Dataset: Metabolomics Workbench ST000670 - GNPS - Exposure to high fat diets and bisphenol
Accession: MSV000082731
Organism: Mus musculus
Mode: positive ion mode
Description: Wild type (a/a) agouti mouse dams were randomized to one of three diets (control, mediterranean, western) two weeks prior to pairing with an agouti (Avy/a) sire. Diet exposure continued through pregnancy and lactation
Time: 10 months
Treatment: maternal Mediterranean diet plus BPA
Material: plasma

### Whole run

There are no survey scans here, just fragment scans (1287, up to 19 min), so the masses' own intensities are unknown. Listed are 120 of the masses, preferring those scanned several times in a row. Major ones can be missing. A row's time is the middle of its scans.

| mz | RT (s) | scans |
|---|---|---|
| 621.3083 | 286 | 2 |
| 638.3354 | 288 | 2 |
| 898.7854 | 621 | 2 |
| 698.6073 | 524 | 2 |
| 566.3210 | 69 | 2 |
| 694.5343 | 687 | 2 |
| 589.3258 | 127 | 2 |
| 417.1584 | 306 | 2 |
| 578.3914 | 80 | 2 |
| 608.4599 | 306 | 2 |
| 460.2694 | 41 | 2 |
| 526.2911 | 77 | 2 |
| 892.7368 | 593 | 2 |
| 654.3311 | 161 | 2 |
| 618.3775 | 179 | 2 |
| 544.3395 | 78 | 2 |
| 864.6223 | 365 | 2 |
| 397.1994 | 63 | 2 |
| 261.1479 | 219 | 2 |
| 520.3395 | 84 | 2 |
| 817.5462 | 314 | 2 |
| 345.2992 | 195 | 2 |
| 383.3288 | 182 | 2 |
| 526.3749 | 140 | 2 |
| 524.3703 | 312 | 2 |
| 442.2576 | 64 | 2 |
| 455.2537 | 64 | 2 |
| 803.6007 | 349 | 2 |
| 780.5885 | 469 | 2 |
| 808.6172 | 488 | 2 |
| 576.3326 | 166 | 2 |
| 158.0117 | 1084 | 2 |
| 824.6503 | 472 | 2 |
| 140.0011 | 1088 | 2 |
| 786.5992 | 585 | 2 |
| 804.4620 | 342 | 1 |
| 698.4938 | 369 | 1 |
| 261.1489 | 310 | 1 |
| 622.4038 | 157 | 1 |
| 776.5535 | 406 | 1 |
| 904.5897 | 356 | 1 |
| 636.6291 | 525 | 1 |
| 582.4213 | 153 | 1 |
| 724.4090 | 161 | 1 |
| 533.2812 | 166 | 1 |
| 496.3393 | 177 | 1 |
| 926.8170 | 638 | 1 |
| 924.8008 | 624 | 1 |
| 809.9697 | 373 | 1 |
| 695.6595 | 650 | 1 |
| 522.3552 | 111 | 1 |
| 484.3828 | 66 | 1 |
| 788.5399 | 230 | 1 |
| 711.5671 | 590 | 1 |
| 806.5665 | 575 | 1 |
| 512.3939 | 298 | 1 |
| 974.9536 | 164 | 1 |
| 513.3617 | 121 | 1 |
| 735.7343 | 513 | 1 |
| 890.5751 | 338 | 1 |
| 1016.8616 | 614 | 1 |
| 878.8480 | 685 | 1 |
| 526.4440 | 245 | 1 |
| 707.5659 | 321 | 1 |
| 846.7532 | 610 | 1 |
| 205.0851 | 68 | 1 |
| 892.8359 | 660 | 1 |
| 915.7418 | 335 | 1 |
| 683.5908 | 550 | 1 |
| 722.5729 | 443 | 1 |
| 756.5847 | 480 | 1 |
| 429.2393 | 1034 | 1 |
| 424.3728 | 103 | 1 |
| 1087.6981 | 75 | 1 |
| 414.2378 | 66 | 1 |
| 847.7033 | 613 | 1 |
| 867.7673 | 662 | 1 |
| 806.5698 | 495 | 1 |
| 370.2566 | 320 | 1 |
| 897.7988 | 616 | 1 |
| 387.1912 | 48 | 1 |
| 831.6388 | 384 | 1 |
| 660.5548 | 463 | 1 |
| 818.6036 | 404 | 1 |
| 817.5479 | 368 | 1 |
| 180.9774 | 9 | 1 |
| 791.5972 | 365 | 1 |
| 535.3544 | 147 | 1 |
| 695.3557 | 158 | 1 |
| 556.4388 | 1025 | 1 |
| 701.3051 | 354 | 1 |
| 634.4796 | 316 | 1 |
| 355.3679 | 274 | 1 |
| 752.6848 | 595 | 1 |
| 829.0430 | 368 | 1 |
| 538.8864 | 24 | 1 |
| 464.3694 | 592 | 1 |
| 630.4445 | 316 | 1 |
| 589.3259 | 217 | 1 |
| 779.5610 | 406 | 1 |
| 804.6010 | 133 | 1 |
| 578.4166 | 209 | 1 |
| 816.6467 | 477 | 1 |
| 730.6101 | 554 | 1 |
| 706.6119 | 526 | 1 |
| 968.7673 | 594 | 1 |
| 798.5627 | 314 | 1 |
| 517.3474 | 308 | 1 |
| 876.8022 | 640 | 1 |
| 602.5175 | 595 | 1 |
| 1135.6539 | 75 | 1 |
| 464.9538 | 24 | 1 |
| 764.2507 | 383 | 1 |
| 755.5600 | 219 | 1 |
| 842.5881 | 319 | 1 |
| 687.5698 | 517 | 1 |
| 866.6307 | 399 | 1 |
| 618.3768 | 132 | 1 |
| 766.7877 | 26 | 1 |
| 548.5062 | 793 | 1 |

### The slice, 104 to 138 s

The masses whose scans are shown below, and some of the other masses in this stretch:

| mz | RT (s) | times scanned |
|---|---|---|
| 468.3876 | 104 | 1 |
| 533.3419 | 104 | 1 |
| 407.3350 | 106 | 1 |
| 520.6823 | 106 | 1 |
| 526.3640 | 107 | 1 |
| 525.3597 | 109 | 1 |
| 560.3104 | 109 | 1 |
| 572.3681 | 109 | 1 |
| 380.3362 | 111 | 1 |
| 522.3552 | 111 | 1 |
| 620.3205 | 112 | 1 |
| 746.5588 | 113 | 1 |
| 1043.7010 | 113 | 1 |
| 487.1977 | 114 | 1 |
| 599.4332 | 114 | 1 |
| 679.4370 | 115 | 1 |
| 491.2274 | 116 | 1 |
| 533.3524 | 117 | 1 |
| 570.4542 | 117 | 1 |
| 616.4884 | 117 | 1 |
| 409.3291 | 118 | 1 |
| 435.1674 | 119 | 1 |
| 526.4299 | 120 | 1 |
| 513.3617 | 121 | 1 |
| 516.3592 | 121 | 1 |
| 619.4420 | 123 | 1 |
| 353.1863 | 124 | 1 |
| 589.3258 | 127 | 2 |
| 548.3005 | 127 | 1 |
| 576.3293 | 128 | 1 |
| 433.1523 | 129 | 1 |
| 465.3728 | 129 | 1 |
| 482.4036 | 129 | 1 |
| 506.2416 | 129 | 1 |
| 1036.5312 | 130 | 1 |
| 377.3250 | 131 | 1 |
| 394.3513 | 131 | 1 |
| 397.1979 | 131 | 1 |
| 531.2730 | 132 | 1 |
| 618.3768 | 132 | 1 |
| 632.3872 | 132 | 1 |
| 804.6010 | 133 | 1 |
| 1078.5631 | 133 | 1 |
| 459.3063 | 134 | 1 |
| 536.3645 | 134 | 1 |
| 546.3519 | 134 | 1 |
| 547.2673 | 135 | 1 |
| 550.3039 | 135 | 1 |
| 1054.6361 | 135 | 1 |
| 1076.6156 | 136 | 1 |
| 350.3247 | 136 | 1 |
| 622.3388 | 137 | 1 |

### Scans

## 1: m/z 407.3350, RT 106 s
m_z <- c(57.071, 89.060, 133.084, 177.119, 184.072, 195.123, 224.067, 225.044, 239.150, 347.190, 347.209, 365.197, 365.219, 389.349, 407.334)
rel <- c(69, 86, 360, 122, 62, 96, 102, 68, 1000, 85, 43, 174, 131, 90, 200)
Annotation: C22H47O6+; most likely C22H46O6 as [M+H]+. No structure assigned. Estimated probability 0.80. Likely class: Organooxygen compounds. A better scan would help confirm this.
Peaks:
  407.334 = precursor
  239.150 = C10H23O6+ (loss of C12H24)
  195.123 = C8H19O5+

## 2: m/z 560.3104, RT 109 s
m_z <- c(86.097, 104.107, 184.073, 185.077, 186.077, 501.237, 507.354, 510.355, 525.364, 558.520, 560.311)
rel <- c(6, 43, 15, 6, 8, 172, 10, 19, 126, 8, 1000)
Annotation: A weak lead: LPC 18:1, C26H52NO7P, [M+K]+. Estimated probability 0.67.
Peaks:
  560.311 = precursor
  501.237 = C23H43KO7P+ (loss of C3H9N)
  186.077 = C8H12NO4+
  104.107 = C5H14NO+

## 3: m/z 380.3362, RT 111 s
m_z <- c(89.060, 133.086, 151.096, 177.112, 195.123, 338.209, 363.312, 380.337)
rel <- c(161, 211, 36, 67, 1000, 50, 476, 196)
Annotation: [M+NH4]+ of C20H42O5; probably 3,6,9,12-Tetraoxatetracosan-1-ol, CCCCCCCCCCCCOCCOCCOCCOCCO or a near isomer. Estimated probability 0.79. Likely class: Organooxygen compounds.
Peaks:
  380.337 = precursor
  363.312 = C20H43O5+ (loss of NH3)
  195.123 = C8H19O5+ (loss of C12H27N)

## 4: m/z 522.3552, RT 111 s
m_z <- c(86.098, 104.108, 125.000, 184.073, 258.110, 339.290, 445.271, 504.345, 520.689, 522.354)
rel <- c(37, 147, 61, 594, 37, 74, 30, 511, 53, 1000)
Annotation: Comes out with scan 2, and the two masses fit one molecule, C26H52NO7P, as [M+K]+ there and [M+H]+ here. lysophosphatidylcholine; LPC 18:1; C26H52NO7P; [M+H]+.
Peaks:
  522.354 = precursor
  504.345 = C26H51NO6P+ (loss of H2O)
  445.271 = C23H42O6P+
  339.290 = C21H39O3+ (loss of C5H14NO4P)
  184.073 = C5H15NO4P+
  125.000 = C2H6O4P+
  104.108 = C5H14NO+

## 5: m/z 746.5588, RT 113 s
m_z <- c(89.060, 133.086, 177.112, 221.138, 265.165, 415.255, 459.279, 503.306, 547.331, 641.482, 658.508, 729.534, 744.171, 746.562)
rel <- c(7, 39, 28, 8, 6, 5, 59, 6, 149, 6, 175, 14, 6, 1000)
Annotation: Candidate ion formulas, none certain: C41H80NO8S+ 0.08. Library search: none.

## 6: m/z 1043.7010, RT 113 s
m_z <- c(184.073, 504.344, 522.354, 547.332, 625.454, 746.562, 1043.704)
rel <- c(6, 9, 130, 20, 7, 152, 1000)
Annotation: Elutes with scan 4, and together they fit one molecule, C26H52NO7P, as [M+H]+ there and [2M+H]+ here. A weak lead: LPC 18:1, C26H52NO7P, [2M+H]+. This ion alone may not settle the call. Estimated probability 0.51.
Peaks:
  1043.704 = precursor
  746.562 = C41H82NO6P2+
  184.073 = C5H15NO4P+

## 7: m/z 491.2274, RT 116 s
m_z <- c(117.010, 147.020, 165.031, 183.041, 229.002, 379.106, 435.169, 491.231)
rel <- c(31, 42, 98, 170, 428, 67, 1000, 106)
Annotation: Ion formula probably C23H41O7P2+. Estimated probability 0.59. Likely class: Benzene and substituted derivatives.
Peaks:
  491.231 = precursor
  435.169 = C19H33O7P2+ (loss of C4H8)
  379.106 = C15H25O7P2+ (loss of C8H16)
  229.002 = C5H11O6P2+
  165.031 = C5H10O4P+
  147.020 = C5H8O3P+

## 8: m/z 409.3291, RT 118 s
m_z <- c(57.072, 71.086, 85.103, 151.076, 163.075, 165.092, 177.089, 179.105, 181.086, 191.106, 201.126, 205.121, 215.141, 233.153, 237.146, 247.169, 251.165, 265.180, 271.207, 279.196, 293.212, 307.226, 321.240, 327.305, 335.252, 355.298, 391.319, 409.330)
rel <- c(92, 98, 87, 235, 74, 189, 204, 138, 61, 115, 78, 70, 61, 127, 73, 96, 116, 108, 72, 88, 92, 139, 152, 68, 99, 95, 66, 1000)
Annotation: Neutral losses: H2O to 391.319, 3 H2O to 355.298. Fragments with one fitting formula: 71.086 C5H11+. No confident formula. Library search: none.

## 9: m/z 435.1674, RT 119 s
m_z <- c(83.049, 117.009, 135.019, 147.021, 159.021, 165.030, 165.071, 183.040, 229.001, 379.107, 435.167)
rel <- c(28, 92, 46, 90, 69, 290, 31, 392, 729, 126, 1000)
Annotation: C19H33O7P2+; most likely C19H32O7P2 as [M+H]+. No structure assigned. Estimated probability 0.81.
Chance of each structure for C19H32O7P2 [M+H]+:
  CC(C)(C)c1ccc(OP2OCC(CO)(COP(O)O)CO2)c(C(C)(C)C)c1 (in silico) 18%
  not listed 82%
Peaks:
  435.167 = precursor
  379.107 = C15H25O7P2+ (loss of C4H8)
  229.001 = C5H11O6P2+
  165.071 = C13H9+
  165.030 = C5H10O4P+
  159.021 = C6H8O3P+
  147.021 = C5H8O3P+

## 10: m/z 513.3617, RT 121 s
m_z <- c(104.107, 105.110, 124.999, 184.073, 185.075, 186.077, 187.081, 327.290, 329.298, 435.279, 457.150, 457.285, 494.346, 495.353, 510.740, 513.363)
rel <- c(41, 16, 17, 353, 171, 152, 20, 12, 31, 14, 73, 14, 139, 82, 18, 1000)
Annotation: Neutral losses: H2O to 495.353. Fragments with one fitting formula: 104.107 C5H14NO+. Candidate ion formulas, none certain: C24H54N2O7P+ 0.10. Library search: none.

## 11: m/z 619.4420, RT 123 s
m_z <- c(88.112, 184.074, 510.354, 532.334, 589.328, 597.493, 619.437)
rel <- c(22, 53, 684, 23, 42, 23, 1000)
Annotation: Ion formula probably C31H64NaO10+. This ion alone may not settle the call.

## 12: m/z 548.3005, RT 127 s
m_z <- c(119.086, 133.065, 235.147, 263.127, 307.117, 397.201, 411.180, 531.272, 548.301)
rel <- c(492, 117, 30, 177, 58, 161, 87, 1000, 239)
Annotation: C33H42NO6+; most likely C33H38O6 as [M+NH4]+. No structure assigned. Estimated probability 0.90.
Peaks:
  548.301 = precursor
  531.272 = C33H39O6+ (loss of NH3)
  411.180 = C24H27O6+ (loss of C9H15N)
  397.201 = C24H29O5+ (loss of C9H13NO)
  307.117 = C16H19O6+
  263.127 = C15H19O4+
  133.065 = C9H9O+
  119.086 = C9H11+

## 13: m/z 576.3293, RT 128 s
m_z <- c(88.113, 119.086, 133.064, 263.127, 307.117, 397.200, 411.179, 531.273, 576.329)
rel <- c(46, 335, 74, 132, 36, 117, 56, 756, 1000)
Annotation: Neutral losses: C2H7N to 531.273. Fragments with one fitting formula: 119.086 C9H11+, 88.113 C5H14N+. Candidate ion formulas, none certain: C28H51NO9P+ 0.34; C35H46NO6+ 0.11. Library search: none.

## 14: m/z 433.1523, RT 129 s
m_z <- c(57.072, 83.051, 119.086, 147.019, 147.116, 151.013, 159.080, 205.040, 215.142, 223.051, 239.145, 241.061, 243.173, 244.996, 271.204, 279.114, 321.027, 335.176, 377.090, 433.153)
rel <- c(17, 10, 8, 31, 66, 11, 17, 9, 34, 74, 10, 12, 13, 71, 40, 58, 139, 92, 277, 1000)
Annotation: Neutral losses: C4H8 to 377.090, H3PO4 to 335.176. Candidate ion formulas, none certain: C21H26N2O6P+ 0.26. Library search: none.

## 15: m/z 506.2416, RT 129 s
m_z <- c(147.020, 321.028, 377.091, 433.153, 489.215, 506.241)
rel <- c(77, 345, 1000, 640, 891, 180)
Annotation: C23H42NO7P2+; most likely C23H38O7P2 as [M+NH4]+. No structure assigned. Estimated probability 0.81.
Chance of each structure for C23H38O7P2 [M+NH4]+:
  CC(C)(C)c1cc(C(C)(C)C)c(OP2OCC3(CO2)COP(=O)(O)OC3)c(C(C)(C)C)c1 (in silico) 18%
  not listed 82%
Peaks:
  506.241 = precursor
  489.215 = C23H39O7P2+ (loss of NH3)
  433.153 = C19H31O7P2+ (loss of C4H11N)
  377.091 = C15H23O7P2+ (loss of C8H19N)
  321.028 = C11H15O7P2+ (loss of C12H27N)
  147.020 = C5H8O3P+

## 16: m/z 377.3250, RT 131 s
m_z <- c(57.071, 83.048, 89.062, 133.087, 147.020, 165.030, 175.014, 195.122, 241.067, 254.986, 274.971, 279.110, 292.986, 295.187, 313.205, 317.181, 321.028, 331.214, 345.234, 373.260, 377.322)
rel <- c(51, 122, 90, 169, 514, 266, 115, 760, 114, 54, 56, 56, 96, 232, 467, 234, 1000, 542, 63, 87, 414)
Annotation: C21H45O5+; most likely C21H44O5 as [M+H]+. No structure assigned.

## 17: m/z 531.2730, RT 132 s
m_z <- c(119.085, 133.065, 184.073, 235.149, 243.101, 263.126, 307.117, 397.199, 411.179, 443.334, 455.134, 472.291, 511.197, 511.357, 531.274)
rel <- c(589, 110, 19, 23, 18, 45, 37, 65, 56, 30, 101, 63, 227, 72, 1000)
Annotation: Appears at about the same time as scan 12, and together they fit one molecule, C33H38O6, as [M+NH4]+ there and [M+H]+ here. So this ion is probably C33H39O6+.
Peaks:
  531.274 = precursor
  411.179 = C24H27O6+ (loss of C9H12)
  397.199 = C24H29O5+ (loss of C9H10O)
  307.117 = C16H19O6+
  263.126 = C15H19O4+
  133.065 = C9H9O+
  119.085 = C9H11+

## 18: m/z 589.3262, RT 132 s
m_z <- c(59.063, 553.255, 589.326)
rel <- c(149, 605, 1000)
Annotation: Ion formula probably C35H45N2O6+. This ion alone may not settle the call.

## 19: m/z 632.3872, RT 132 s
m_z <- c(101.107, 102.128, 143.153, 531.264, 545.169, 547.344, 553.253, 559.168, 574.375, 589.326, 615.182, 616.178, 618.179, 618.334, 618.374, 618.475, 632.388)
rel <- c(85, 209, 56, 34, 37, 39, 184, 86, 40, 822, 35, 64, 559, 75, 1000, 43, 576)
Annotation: Fragments with one fitting formula: 143.153 C8H19N2+, 102.128 C6H16N+, 101.107 C5H13N2+. No confident formula. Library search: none.

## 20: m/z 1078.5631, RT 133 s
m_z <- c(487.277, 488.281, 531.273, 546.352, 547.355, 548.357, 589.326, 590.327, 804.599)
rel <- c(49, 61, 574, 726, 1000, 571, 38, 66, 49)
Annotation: Ion formula probably C66H80NO12+. This ion alone may not settle the call. Some main peaks are unassigned, so the spectrum may be mixed.

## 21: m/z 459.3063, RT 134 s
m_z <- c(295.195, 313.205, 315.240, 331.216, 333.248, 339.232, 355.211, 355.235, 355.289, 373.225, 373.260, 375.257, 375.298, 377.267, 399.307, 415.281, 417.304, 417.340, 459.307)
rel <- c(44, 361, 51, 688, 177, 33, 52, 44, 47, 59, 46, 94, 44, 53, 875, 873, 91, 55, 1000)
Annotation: Candidate ion formulas, none certain: C23H43N2O7+ 0.16. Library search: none.

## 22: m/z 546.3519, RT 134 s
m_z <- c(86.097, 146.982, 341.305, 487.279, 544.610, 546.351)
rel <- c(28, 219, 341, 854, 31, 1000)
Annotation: Likely the lipid LPC 18:0 (C26H54NO7P, [M+Na]+). Estimated probability 0.74.
Peaks:
  546.351 = precursor
  487.279 = C23H45NaO7P+ (loss of C3H9N)
  341.305 = C21H41O3+
  146.982 = C2H5NaO4P+

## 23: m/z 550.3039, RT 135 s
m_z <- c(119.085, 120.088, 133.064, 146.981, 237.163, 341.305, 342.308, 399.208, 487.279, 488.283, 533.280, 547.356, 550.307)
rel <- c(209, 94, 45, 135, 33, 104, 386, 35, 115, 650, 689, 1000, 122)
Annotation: Neutral losses: NH3 to 533.280. Fragments with one fitting formula: 119.085 C9H11+. No confident formula. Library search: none.

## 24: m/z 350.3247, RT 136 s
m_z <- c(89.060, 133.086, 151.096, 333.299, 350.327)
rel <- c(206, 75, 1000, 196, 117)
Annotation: [M+NH4]+ of C19H40O4; a weak lead is 2-[2-(2-tridecoxyethoxy)ethoxy]ethanol, CCCCCCCCCCCCCOCCOCCOCCO or something close to it. Estimated probability 0.51. Likely class: Organooxygen compounds.
Peaks:
  350.327 = precursor
  333.299 = C19H41O4+ (loss of NH3)
  151.096 = C6H15O4+ (loss of C13H29N)

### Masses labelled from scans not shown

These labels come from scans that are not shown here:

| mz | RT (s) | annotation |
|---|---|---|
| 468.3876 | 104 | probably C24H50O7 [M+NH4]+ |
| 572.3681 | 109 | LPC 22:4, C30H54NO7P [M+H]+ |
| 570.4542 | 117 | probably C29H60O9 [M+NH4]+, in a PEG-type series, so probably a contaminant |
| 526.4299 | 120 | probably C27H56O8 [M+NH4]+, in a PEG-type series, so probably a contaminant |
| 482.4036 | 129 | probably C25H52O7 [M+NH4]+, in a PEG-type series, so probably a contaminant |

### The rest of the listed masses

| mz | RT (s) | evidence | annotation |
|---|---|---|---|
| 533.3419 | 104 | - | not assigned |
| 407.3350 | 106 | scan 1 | probably C22H46O6 [M+H]+ |
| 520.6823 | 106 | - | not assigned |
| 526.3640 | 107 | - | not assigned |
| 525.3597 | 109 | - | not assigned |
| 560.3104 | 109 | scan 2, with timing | probably [M+K]+ of the molecule that gives 522.3552 (LPC 18:1) |
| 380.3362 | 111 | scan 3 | likely 3,6,9,12-Tetraoxatetracosan-1-ol or an isomer, C20H42O5 [M+NH4]+, usually a lab contaminant |
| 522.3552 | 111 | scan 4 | LPC 18:1, C26H52NO7P [M+H]+ |
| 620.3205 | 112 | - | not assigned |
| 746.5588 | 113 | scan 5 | not assigned |
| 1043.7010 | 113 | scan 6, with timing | probably [2M+H]+ of the molecule that gives 522.3552 (LPC 18:1) |
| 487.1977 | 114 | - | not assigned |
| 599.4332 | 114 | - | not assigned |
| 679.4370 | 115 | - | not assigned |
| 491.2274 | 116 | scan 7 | tentatively C23H41O7P2+ |
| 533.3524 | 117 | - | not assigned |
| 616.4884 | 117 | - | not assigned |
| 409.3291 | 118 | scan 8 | not assigned |
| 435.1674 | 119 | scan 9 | probably C19H32O7P2 [M+H]+ |
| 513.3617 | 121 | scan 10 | not assigned |
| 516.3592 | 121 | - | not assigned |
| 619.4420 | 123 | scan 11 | tentatively C31H64NaO10+ |
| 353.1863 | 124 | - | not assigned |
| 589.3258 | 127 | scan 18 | tentatively C35H45N2O6+ |
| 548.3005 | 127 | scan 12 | probably C33H38O6 [M+NH4]+ |
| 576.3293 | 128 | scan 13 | not assigned |
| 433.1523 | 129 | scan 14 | not assigned |
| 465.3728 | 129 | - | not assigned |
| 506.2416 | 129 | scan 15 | probably C23H38O7P2 [M+NH4]+ |
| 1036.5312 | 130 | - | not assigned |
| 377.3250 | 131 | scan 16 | probably C21H44O5 [M+H]+ |
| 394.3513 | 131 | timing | probably [M+NH4]+ of the molecule that gives 377.3250 (C21H44O5) |
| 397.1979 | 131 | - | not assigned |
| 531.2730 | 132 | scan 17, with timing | probably [M+H]+ of the molecule that gives 548.3005 (C33H38O6) |
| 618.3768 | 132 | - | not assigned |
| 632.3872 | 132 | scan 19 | not assigned |
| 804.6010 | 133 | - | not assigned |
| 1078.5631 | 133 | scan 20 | tentatively C66H80NO12+ (the spectrum may be mixed) |
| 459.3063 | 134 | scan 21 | not assigned |
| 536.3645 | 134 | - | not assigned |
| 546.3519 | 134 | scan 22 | likely LPC 18:0, C26H54NO7P [M+Na]+ |
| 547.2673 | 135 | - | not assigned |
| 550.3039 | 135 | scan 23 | not assigned |
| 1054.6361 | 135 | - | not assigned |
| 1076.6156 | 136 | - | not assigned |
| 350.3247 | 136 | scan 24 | tentatively 2-[2-(2-tridecoxyethoxy)ethoxy]ethanol or an isomer, C19H40O4 [M+NH4]+, usually a lab contaminant |
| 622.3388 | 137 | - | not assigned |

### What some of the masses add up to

- At 111 s, 3 masses probably come from one molecule, LPC 18:1 (C26H52NO7P): 522.3552 [M+H]+, 560.3104 [M+K]+ and 1043.7010 [2M+H]+.
- At 127 s, 2 masses probably come from one molecule, C33H38O6: 548.3005 [M+NH4]+ and 531.2730 [M+H]+.
- At 131 s, 2 masses probably come from one molecule, C21H44O5: 377.3250 [M+H]+ and 394.3513 [M+NH4]+.